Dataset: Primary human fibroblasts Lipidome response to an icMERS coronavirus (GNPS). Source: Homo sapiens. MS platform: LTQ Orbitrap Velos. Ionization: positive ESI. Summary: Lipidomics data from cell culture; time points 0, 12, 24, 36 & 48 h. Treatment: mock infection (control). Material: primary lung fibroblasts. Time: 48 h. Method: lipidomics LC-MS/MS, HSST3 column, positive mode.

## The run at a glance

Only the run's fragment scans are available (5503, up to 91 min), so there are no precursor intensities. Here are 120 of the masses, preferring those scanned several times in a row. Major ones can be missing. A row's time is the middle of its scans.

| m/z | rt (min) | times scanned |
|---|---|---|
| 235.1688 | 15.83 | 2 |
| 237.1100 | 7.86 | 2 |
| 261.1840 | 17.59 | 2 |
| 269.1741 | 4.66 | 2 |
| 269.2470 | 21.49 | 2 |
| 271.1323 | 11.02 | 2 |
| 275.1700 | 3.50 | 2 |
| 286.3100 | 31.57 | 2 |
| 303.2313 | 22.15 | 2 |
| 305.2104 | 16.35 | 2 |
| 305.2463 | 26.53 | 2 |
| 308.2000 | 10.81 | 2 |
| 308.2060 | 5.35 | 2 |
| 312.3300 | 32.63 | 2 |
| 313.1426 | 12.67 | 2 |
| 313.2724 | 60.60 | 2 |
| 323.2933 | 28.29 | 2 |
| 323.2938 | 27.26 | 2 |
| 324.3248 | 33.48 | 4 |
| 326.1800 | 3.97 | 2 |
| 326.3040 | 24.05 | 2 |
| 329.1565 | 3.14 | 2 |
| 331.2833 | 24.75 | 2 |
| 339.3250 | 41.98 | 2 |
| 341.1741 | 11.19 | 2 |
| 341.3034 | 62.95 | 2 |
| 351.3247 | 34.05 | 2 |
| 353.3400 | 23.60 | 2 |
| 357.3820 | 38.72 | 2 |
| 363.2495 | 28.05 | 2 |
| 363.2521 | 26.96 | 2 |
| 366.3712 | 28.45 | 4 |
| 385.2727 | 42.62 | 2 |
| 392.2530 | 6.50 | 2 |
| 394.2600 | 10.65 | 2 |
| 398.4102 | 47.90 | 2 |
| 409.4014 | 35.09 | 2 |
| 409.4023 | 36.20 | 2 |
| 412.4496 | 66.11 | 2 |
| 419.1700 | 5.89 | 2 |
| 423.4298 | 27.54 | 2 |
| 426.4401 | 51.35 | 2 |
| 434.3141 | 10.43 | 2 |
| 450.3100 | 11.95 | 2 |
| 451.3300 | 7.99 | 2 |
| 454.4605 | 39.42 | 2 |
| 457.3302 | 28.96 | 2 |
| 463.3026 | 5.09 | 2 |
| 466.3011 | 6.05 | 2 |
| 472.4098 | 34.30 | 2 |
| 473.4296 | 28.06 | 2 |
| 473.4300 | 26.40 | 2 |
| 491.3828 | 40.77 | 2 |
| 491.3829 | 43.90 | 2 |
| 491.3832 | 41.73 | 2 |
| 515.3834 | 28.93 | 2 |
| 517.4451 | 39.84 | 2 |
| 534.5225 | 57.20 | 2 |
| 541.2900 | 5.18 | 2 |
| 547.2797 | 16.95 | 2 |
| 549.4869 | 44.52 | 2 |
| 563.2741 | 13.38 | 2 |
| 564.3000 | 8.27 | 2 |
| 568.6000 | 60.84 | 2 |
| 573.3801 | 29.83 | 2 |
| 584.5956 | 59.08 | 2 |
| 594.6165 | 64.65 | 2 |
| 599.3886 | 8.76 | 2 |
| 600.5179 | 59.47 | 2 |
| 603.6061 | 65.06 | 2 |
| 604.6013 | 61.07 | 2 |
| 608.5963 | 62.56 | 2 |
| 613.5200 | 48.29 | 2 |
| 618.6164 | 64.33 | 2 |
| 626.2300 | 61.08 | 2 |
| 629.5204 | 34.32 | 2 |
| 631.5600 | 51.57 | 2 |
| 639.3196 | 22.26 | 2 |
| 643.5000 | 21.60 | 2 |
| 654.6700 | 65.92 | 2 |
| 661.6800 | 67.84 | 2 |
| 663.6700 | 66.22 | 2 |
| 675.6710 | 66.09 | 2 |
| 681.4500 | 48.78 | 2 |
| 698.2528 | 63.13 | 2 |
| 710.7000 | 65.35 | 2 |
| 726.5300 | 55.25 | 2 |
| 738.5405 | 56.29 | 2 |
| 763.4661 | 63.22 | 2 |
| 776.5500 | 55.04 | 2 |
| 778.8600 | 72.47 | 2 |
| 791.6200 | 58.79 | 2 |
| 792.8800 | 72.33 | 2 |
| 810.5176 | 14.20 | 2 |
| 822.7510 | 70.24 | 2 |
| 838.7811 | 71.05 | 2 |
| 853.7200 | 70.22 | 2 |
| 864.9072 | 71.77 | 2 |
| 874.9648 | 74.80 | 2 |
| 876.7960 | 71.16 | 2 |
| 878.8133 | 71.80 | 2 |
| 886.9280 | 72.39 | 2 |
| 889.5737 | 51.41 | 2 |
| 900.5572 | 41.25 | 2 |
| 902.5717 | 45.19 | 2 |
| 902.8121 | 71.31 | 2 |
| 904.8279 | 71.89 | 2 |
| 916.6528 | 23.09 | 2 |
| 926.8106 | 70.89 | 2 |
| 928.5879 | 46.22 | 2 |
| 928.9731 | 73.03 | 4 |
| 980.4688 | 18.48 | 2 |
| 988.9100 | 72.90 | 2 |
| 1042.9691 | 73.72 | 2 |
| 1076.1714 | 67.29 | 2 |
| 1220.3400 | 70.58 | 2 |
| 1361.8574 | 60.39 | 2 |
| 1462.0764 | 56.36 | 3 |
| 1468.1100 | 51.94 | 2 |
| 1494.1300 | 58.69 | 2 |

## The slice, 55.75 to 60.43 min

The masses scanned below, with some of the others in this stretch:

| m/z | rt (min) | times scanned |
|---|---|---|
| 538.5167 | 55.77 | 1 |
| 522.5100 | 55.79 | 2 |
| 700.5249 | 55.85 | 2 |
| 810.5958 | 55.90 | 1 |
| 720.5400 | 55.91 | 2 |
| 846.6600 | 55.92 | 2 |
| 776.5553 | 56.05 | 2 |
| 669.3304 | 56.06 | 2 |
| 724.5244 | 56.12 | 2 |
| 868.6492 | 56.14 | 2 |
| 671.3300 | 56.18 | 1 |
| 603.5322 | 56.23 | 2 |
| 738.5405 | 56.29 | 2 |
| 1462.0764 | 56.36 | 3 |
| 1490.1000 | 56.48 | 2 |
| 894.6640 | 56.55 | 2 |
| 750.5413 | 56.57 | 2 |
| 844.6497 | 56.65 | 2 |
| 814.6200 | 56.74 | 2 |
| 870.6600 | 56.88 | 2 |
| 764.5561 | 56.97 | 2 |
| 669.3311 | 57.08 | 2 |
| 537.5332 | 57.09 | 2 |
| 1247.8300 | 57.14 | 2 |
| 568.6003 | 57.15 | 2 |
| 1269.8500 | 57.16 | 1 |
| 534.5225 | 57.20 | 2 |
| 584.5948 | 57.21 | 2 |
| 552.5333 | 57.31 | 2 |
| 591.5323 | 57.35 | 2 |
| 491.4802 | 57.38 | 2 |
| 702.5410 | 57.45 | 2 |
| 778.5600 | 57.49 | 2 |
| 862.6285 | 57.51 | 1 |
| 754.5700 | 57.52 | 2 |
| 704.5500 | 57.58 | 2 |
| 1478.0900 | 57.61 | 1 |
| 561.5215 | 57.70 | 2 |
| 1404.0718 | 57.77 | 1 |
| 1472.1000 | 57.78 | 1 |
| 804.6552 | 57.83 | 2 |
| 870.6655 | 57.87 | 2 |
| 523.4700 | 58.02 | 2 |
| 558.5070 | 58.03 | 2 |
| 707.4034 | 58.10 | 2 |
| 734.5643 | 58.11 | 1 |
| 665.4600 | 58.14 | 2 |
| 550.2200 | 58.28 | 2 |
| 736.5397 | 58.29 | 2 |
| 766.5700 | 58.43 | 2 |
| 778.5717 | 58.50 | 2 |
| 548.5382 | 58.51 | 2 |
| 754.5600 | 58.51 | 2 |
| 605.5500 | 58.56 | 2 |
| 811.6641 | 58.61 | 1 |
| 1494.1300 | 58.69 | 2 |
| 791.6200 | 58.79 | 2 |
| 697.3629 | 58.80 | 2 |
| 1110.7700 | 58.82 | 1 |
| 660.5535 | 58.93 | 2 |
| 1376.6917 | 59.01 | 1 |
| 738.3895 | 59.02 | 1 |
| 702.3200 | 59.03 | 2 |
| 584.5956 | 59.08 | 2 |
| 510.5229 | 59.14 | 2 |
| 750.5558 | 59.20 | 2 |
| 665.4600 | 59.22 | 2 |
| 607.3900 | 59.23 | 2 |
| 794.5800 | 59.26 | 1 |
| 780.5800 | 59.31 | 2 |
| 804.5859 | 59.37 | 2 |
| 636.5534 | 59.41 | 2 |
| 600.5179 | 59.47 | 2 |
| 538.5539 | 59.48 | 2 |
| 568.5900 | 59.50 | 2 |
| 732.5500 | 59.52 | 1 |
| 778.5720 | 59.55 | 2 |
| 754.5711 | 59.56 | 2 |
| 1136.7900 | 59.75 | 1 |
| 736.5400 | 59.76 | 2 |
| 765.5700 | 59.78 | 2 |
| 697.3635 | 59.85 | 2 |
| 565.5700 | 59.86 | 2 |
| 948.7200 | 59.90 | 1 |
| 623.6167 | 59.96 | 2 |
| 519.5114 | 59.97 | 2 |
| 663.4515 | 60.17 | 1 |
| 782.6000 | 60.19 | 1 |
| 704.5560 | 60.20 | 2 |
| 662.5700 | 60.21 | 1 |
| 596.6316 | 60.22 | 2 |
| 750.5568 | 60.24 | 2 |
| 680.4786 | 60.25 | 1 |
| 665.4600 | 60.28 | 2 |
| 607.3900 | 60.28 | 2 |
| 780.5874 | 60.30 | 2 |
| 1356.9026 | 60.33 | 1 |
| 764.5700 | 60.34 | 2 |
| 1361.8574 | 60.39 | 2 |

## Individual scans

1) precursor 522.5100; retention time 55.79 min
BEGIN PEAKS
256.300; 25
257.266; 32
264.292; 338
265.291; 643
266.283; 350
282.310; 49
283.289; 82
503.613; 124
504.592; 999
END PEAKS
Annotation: Best ion formula, uncertain: C34H66NO2+. What was isolated is the M+2 isotope of that ion.

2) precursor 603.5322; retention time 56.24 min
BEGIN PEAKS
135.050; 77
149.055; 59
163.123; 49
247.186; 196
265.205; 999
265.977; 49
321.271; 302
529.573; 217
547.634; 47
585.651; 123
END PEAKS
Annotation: Best ion formula, uncertain: C39H71O4+. Some main peaks are unassigned, so the spectrum may be mixed.

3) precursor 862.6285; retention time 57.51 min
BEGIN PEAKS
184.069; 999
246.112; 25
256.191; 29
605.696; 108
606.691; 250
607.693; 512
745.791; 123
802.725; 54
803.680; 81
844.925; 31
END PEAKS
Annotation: Best ion formula, uncertain: C50H89NO8P+. Some main peaks are unassigned, so the spectrum may be mixed.

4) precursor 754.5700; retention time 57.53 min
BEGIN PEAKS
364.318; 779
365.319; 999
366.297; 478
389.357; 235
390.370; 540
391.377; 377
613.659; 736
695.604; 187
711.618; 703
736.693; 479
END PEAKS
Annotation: Best ion formula, uncertain: C43H81NO7P+. A better scan would help confirm this.

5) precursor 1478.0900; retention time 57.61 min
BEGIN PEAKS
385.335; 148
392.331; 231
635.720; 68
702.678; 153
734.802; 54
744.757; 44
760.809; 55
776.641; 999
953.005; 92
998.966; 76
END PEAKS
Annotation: Best ion formula, uncertain: C82H156N2NaO14P2+. Another ion of the same compound would help confirm this. Some main peaks are unassigned, so the spectrum may be mixed.

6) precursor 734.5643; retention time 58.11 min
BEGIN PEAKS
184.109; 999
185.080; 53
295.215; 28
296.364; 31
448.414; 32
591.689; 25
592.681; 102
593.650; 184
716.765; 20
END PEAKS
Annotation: Tentatively the lipid PC 32:0 (C40H80NO8P, [M+H]+). Estimated probability 0.60.
Fragment ions:
m/z 184.109 C6H19NO3P+
m/z 185.080 C9H13O4+

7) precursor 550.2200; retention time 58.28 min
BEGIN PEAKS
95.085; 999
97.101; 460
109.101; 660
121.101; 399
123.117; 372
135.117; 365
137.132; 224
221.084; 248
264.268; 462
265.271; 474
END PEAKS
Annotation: Reads as siloxane background ion. A better scan would help confirm this. Estimated probability 0.93.

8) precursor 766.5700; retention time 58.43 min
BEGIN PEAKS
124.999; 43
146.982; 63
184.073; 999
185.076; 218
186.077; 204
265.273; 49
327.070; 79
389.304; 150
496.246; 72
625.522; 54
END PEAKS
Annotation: Best ion formula, uncertain: C44H81NO7P+. Estimated probability 0.51.
Fragment ions:
m/z 124.999 C2H6O4P+
m/z 184.073 C5H15NO4P+
m/z 389.304 C25H41O3+

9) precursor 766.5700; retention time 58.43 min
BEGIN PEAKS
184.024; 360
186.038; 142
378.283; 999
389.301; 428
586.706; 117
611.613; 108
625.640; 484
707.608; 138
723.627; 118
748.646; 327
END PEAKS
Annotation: Best ion formula, uncertain: C44H81NO7P+.

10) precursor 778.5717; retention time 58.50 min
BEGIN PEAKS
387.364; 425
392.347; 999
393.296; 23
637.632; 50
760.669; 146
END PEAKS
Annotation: Composition C45H81NO7P+; not identified further. A better scan would help confirm this.

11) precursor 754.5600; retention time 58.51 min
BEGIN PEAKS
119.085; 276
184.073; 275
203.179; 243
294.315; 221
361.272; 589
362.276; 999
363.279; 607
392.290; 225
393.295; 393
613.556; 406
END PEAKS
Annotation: Low-mass fragments fit 119.085 C9H11+.

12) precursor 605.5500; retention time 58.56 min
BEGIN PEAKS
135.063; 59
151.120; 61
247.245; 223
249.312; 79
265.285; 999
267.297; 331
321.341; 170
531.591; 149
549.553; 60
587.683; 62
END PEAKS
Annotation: Composition C39H73O4+; not identified further. A better scan would help confirm this. Some main peaks are unassigned, so the spectrum may be mixed.

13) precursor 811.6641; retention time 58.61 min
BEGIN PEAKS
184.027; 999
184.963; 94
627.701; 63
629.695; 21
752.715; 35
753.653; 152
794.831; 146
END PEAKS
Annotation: Best ion formula, uncertain: C47H92N2O6P+. A better scan would help confirm this.

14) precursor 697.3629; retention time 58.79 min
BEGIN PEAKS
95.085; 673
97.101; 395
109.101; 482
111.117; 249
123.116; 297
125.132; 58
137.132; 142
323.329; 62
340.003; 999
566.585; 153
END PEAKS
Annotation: Low-mass fragments fit 137.132 C10H17+, 125.132 C9H17+, 123.116 C9H15+, 111.117 C8H15+, 109.101 C8H13+, 97.101 C7H13+, 95.085 C7H11+.

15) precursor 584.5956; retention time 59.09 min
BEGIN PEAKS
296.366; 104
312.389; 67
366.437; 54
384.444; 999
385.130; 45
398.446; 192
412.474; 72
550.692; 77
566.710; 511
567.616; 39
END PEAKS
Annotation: Best ion formula, uncertain: C37H78NO3+. A better scan would help confirm this.

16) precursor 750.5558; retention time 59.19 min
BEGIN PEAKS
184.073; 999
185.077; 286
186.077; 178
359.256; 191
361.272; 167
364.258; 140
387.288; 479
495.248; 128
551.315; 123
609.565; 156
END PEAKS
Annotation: Unknown.

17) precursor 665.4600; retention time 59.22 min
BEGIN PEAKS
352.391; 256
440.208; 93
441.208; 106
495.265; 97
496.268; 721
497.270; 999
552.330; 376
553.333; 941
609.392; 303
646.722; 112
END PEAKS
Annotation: Best ion formula, uncertain: C42H64O4P+. What was isolated is the M+2 isotope of that ion.

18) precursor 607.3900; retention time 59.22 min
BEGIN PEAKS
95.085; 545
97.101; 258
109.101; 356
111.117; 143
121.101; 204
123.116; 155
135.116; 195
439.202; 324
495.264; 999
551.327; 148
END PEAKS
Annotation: Likely formula C38H55O4P ([M+H]+, ion C38H56O4P+). Estimated probability 0.79.
Fragment ions:
m/z 95.085 C7H11+
m/z 97.101 C7H13+
m/z 109.101 C8H13+
m/z 111.117 C8H15+
m/z 121.101 C9H13+
m/z 123.116 C9H15+
m/z 135.116 C10H15+
m/z 439.202 C26H32O4P+
m/z 495.264 C30H40O4P+
m/z 551.327 C34H48O4P+ (C4H8 lost)
Ranked candidates for C38H55O4P [M+H]+:
CC(C)(C)c1ccc(OP(=O)(Oc2ccc(C(C)(C)C)cc2C(C)(C)C)Oc2ccc(C(C)(C)C)cc2C(C)(C)C)cc1 (in silico): 15%
(2-tert-butylphenyl) bis(2,4-ditert-butylphenyl) phosphate, CC(C)(C)c1ccc(OP(=O)(Oc2ccccc2C(C)(C)C)Oc2ccc(C(C)(C)C)cc2C(C)(C)C)c(C(C)(C)C)c1: 6%
other: 79%

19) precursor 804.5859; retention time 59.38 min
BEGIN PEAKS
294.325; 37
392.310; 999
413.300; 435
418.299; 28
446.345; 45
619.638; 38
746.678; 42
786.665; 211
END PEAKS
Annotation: Composition C47H83NO7P+; not identified further. A better scan would help confirm this.

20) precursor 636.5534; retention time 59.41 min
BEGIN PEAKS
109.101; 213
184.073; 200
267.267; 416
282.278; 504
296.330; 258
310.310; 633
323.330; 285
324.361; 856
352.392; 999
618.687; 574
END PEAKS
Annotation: Best ion formula, uncertain: C39H74NO5+. Estimated probability 0.54.
Fragment ions:
m/z 109.101 C8H13+
m/z 267.267 C18H35O+
m/z 282.278 C18H36NO+
m/z 296.330 C20H42N+
m/z 310.310 C20H40NO+
m/z 323.330 C22H43O+
m/z 324.361 C22H46N+
m/z 352.392 C24H50N+

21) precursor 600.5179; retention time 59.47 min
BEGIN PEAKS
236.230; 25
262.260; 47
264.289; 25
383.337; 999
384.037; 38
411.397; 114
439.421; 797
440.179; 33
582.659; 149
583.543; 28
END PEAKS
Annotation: Composition C35H70NO6+; not identified further. A better scan would help confirm this.

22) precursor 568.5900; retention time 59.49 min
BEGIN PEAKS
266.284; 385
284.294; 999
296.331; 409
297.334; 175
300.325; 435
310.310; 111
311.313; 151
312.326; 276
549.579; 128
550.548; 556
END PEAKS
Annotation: Unknown.

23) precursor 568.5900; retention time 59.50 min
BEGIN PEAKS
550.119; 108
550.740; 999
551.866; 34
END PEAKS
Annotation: Reads as inorganic or metal-containing ion. Estimated probability 0.65.

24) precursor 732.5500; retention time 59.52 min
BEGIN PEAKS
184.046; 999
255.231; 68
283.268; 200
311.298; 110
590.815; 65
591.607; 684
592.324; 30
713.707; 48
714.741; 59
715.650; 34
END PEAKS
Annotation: Best ion formula, uncertain: C40H79NO8P+. A better scan would help confirm this.

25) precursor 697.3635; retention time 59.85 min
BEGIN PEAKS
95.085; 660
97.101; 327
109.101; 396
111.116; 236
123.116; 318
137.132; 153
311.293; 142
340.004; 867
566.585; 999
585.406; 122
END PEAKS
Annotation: Low-mass fragments fit 137.132 C10H17+, 123.116 C9H15+, 111.116 C8H15+, 109.101 C8H13+, 97.101 C7H13+, 95.085 C7H11+.

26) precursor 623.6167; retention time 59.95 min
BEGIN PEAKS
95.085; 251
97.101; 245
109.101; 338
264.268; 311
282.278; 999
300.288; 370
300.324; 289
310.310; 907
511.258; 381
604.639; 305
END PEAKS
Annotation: Best ion formula, uncertain: C38H79N4O2+. Estimated probability 0.51.
Fragment ions:
m/z 95.085 C7H11+
m/z 97.101 C7H13+
m/z 109.101 C8H13+
m/z 264.268 C18H34N+
m/z 282.278 C18H36NO+
m/z 310.310 C20H40NO+
Ranked candidates for C38H78N4O2 [M+H]+:
CCCCCCCCCCCCCCCC(=O)NCCNCCNCCNC(=O)CCCCCCCCCCCCCCC: 38%
other: 62%

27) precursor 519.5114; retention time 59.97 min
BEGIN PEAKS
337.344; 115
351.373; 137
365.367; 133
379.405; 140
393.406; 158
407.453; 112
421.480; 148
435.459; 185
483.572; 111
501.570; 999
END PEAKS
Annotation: Best ion formula, uncertain: C35H67O2+. A better scan would help confirm this. Some main peaks are unassigned, so the spectrum may be mixed.

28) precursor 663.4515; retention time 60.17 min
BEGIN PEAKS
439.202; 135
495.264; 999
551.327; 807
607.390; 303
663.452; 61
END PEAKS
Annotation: Likely Tris(2,4-di-tert-butylphenyl)phosphate, CC(C)(C)c1ccc(OP(=O)(Oc2ccc(C(C)(C)C)cc2C(C)(C)C)Oc2ccc(C(C)(C)C)cc2C(C)(C)C)c(C(C)(C)C)c1 or a close isomer (C42H63O4P, [M+H]+). Estimated probability 0.75. Likely class: Organic phosphoric acids and derivatives.
Fragment ions:
m/z 439.202 C26H32O4P+
m/z 495.264 C30H40O4P+
m/z 551.327 C34H48O4P+
m/z 607.390 C38H56O4P+ (C4H8 lost)
m/z 663.452 C42H64O4P+ (precursor)
Ranked candidates for C42H63O4P [M+H]+:
Tris(2,4-di-tert-butylphenyl)phosphate, CC(C)(C)c1ccc(OP(=O)(Oc2ccc(C(C)(C)C)cc2C(C)(C)C)Oc2ccc(C(C)(C)C)cc2C(C)(C)C)c(C(C)(C)C)c1: 40%
tris(3,5-ditert-butylphenyl) phosphate, CC(C)(C)c1cc(OP(=O)(Oc2cc(C(C)(C)C)cc(C(C)(C)C)c2)Oc2cc(C(C)(C)C)cc(C(C)(C)C)c2)cc(C(C)(C)C)c1: 4%
other: 56%

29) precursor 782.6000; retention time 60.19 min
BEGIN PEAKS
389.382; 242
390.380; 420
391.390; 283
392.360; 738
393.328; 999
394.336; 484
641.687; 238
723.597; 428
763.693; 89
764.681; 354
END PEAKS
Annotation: Best ion formula, uncertain: C45H85NO7P+.

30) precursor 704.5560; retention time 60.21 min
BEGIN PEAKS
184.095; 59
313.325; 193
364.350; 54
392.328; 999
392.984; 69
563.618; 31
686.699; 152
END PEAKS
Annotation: Lipid PE O-34:1 (C39H78NO7P, [M+H]+); chains and positions are not fixed. A better scan would help confirm this. Estimated probability 0.93.
Fragment ions:
m/z 392.328 C21H47NO3P+

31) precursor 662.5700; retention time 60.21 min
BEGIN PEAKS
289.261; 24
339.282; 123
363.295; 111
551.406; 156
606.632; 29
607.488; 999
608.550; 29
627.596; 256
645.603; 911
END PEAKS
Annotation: Best ion formula, uncertain: C41H76NO5+. Some main peaks are unassigned, so the spectrum may be mixed.

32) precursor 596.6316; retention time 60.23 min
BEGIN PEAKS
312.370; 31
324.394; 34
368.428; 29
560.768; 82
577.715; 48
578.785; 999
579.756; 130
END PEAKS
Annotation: Best ion formula, uncertain: C39H82NO2+.

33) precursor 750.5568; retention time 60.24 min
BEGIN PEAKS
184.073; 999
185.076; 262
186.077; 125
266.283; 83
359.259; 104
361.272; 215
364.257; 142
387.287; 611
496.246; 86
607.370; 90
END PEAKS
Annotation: Unknown.

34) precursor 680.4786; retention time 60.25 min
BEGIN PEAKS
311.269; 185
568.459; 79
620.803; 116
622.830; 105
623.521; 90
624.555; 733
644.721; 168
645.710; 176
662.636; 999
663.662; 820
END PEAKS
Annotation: Best ion formula, uncertain: C42H67NO4P+. Another ion of the same compound would help confirm this. Some main peaks are unassigned, so the spectrum may be mixed.

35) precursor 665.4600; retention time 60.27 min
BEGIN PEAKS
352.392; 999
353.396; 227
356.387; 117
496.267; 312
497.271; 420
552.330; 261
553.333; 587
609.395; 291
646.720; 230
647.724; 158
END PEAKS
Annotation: Best ion formula, uncertain: C42H64O4P+. What was isolated is the M+2 isotope of that ion.

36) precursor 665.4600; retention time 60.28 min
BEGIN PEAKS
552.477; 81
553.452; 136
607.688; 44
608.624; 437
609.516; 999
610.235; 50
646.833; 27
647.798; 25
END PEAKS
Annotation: Best ion formula, uncertain: C42H64O4P+. What was isolated is the M+2 isotope of that ion.

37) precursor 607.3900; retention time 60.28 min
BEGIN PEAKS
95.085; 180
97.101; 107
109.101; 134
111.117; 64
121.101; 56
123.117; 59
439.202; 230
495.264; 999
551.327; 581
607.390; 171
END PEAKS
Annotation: Likely formula C38H55O4P ([M+H]+, ion C38H56O4P+). Estimated probability 0.81.
Fragment ions:
m/z 95.085 C7H11+
m/z 97.101 C7H13+
m/z 109.101 C8H13+
m/z 111.117 C8H15+
m/z 121.101 C9H13+
m/z 123.117 C9H15+
m/z 439.202 C26H32O4P+
m/z 495.264 C30H40O4P+
m/z 551.327 C34H48O4P+ (C4H8 lost)
m/z 607.390 C38H56O4P+ (precursor)
Ranked candidates for C38H55O4P [M+H]+:
CC(C)(C)c1ccc(OP(=O)(Oc2ccc(C(C)(C)C)cc2C(C)(C)C)Oc2ccc(C(C)(C)C)cc2C(C)(C)C)cc1 (in silico): 15%
(2-tert-butylphenyl) bis(2,4-ditert-butylphenyl) phosphate, CC(C)(C)c1ccc(OP(=O)(Oc2ccccc2C(C)(C)C)Oc2ccc(C(C)(C)C)cc2C(C)(C)C)c(C(C)(C)C)c1: 6%
other: 79%

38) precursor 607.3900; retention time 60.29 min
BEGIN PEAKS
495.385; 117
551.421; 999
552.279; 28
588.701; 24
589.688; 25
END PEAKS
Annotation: Best ion formula, uncertain: C38H56O4P+. A better scan would help confirm this. Some main peaks are unassigned, so the spectrum may be mixed.

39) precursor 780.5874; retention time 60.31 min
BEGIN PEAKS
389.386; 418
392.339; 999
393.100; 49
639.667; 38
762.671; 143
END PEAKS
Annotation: Best ion formula, uncertain: C45H83NO7P+. Estimated probability 0.70.

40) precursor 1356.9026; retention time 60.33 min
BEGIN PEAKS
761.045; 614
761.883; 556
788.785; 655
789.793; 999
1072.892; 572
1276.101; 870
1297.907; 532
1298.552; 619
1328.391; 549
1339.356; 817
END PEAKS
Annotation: Best ion formula, uncertain: C68H130N3O23+. Another ion of the same compound would help confirm this. Some main peaks are unassigned, so the spectrum may be mixed.

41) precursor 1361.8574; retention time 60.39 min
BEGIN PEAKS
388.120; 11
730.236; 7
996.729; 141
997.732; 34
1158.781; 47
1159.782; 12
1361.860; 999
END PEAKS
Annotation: Likely formula C68H126N2O23 ([M+Na]+, ion C68H126N2NaO23+). Estimated probability 0.85.
Fragment ions:
m/z 388.120 C14H23NNaO10+
m/z 1158.781 C60H113NNaO18+
m/z 1361.860 C68H126N2NaO23+ (precursor)
Ranked candidates for C68H126N2O23 [M+Na]+:
Gb4Cer d18:1/24:0, CCCCCCCCCCCCCC=CC(O)C(COC1OC(CO)C(OC2OC(CO)C(OC3OC(CO)C(O)C(OC4OC(CO)C(O)C(O)C4NC(C)=O)C3O)C(O)C2O)C(O)C1O)NC(=O)CCCCCCCCCCCCCCCCCCCCCCC: 12%
other: 88%

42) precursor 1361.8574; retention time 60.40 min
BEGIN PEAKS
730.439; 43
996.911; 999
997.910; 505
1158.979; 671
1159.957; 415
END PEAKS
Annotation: [M+Na]+ of C68H126N2O23; a weak lead is CCCCCCCCCCCCCC=CC(O)C(COC1OC(CO)C(OC2OC(CO)C(OC3OC(CO)C(O)C(O)C3NC(C)=O)C(OC3OC(CO)C(O)C(O)C3O)C2O)C(O)C1O)NC(=O)CCCCCCCCCCCCCCCCCCCCCCC or something close to it. A better scan would help confirm this. Estimated probability 0.51.

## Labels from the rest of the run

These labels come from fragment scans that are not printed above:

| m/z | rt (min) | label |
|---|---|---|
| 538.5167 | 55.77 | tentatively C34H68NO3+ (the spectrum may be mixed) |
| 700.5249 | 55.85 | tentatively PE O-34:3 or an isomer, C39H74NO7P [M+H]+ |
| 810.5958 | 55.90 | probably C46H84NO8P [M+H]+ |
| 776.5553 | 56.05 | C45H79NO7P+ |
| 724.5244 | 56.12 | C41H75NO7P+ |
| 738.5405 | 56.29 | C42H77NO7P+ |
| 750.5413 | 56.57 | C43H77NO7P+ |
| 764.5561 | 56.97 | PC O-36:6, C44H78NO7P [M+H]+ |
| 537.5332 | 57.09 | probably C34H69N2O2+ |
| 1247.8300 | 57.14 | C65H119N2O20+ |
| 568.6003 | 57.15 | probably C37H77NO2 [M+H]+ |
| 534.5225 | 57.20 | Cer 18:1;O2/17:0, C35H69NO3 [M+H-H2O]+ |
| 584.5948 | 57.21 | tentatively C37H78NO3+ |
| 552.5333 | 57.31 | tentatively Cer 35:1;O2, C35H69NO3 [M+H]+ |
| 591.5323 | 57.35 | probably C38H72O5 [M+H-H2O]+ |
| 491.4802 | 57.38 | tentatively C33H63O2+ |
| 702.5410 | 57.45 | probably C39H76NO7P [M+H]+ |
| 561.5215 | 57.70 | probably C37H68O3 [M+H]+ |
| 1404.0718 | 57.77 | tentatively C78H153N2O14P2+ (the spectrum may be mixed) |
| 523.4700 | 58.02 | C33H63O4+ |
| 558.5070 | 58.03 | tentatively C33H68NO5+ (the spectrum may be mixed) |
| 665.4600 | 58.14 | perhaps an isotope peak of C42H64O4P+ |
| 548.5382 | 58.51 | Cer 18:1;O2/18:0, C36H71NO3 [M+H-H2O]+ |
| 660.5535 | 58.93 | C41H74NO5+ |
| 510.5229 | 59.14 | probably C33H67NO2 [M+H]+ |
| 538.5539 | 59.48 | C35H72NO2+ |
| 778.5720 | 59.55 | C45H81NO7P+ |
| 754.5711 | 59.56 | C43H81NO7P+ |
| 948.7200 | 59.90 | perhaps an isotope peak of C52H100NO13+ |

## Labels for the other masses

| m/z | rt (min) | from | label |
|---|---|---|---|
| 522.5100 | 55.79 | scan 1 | perhaps an isotope peak of C34H66NO2+ |
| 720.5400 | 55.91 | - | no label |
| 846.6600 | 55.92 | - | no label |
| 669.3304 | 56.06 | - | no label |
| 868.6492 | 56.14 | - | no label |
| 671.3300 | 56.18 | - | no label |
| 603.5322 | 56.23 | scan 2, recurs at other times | tentatively C39H71O4+ (the spectrum may be mixed) (perhaps background, or a peak's tail) |
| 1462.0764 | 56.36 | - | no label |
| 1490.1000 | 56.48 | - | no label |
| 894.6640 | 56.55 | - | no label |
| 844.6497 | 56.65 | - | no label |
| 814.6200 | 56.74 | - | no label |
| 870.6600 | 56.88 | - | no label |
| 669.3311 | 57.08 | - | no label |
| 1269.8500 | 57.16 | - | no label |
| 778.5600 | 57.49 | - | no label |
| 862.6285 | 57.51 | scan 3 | tentatively C50H89NO8P+ (the spectrum may be mixed) |
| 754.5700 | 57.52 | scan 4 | tentatively C43H81NO7P+ |
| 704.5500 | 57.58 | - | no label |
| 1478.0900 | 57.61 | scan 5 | tentatively C82H156N2NaO14P2+ (the spectrum may be mixed) |
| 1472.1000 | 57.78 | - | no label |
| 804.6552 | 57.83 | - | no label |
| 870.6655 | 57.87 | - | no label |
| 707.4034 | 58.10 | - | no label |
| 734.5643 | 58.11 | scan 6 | tentatively PC 32:0, C40H80NO8P [M+H]+ |
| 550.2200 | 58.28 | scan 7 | probably a siloxane background ion |
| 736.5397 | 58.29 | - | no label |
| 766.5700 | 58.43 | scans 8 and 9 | tentatively C44H81NO7P+ |
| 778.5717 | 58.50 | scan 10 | probably C45H81NO7P+ |
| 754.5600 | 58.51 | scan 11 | no label |
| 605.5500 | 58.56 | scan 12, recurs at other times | probably C39H73O4+ (the spectrum may be mixed) (perhaps background, or a peak's tail) |
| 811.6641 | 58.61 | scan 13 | tentatively C47H92N2O6P+ |
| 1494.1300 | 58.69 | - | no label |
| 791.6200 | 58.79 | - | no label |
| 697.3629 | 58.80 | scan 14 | no label |
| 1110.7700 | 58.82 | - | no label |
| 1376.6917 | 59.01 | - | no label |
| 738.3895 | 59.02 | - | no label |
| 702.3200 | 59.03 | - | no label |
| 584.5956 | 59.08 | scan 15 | tentatively C37H78NO3+ |
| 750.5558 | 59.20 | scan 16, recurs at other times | no label (perhaps background, or a peak's tail) |
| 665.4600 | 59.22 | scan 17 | perhaps an isotope peak of C42H64O4P+ |
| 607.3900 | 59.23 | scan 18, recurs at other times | probably C38H55O4P [M+H]+ (perhaps background, or a peak's tail) |
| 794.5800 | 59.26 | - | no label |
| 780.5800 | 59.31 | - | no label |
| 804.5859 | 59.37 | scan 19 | probably C47H83NO7P+ |
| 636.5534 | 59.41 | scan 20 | tentatively C39H74NO5+ |
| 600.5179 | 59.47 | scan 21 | probably C35H70NO6+ |
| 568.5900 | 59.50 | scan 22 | no label |
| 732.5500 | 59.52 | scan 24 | tentatively C40H79NO8P+ |
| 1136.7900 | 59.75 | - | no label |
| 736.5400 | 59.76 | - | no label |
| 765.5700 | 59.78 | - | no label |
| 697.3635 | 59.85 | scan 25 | no label |
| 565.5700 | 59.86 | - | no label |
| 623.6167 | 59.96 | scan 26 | tentatively C38H79N4O2+ |
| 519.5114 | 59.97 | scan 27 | tentatively C35H67O2+ (the spectrum may be mixed) |
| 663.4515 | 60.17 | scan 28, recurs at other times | likely Tris(2,4-di-tert-butylphenyl)phosphate or an isomer, C42H63O4P [M+H]+, usually a lab contaminant (perhaps background, or a peak's tail) |
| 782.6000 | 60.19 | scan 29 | tentatively C45H85NO7P+ |
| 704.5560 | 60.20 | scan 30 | likely PE O-34:1, C39H78NO7P [M+H]+ |
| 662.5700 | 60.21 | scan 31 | tentatively C41H76NO5+ (the spectrum may be mixed) |
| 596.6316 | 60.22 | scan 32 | tentatively C39H82NO2+ |
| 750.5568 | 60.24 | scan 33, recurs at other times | no label (perhaps background, or a peak's tail) |
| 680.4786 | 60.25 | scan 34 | tentatively C42H67NO4P+ (the spectrum may be mixed) |
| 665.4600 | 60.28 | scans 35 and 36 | perhaps an isotope peak of C42H64O4P+ |
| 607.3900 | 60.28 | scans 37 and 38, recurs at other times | probably C38H55O4P [M+H]+ (perhaps background, or a peak's tail) |
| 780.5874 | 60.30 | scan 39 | tentatively C45H83NO7P+ |
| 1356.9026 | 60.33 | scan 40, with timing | probably [M+NH4]+ of the molecule that gives 1361.8574 (C68H126N2O23) |
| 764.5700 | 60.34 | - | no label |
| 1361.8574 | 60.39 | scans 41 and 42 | tentatively CCCCCCCCCCCCCC=CC(O)C(COC1OC(CO)C(OC2OC(CO)C(OC3OC(CO)C(O)C(O)C3NC(C)=O)C(OC3OC(CO)C(O)C(O)C3O)C2O)C(O)C1O)NC(=O)CCCCCCCCCCCCCCCCCCCCCCC or an isomer, C68H126N2O23 [M+Na]+ |

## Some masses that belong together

- At 60.39 min, 2 masses probably come from one molecule, tentatively CCCCCCCCCCCCCC=CC(O)C(COC1OC(CO)C(OC2OC(CO)C(OC3OC(CO)C(O)C(O)C3NC(C)=O)C(OC3OC(CO)C(O)C(O)C3O)C2O)C(O)C1O)NC(=O)CCCCCCCCCCCCCCCCCCCCCCC or an isomer (C68H126N2O23): 1361.8574 [M+Na]+ and 1356.9026 [M+NH4]+.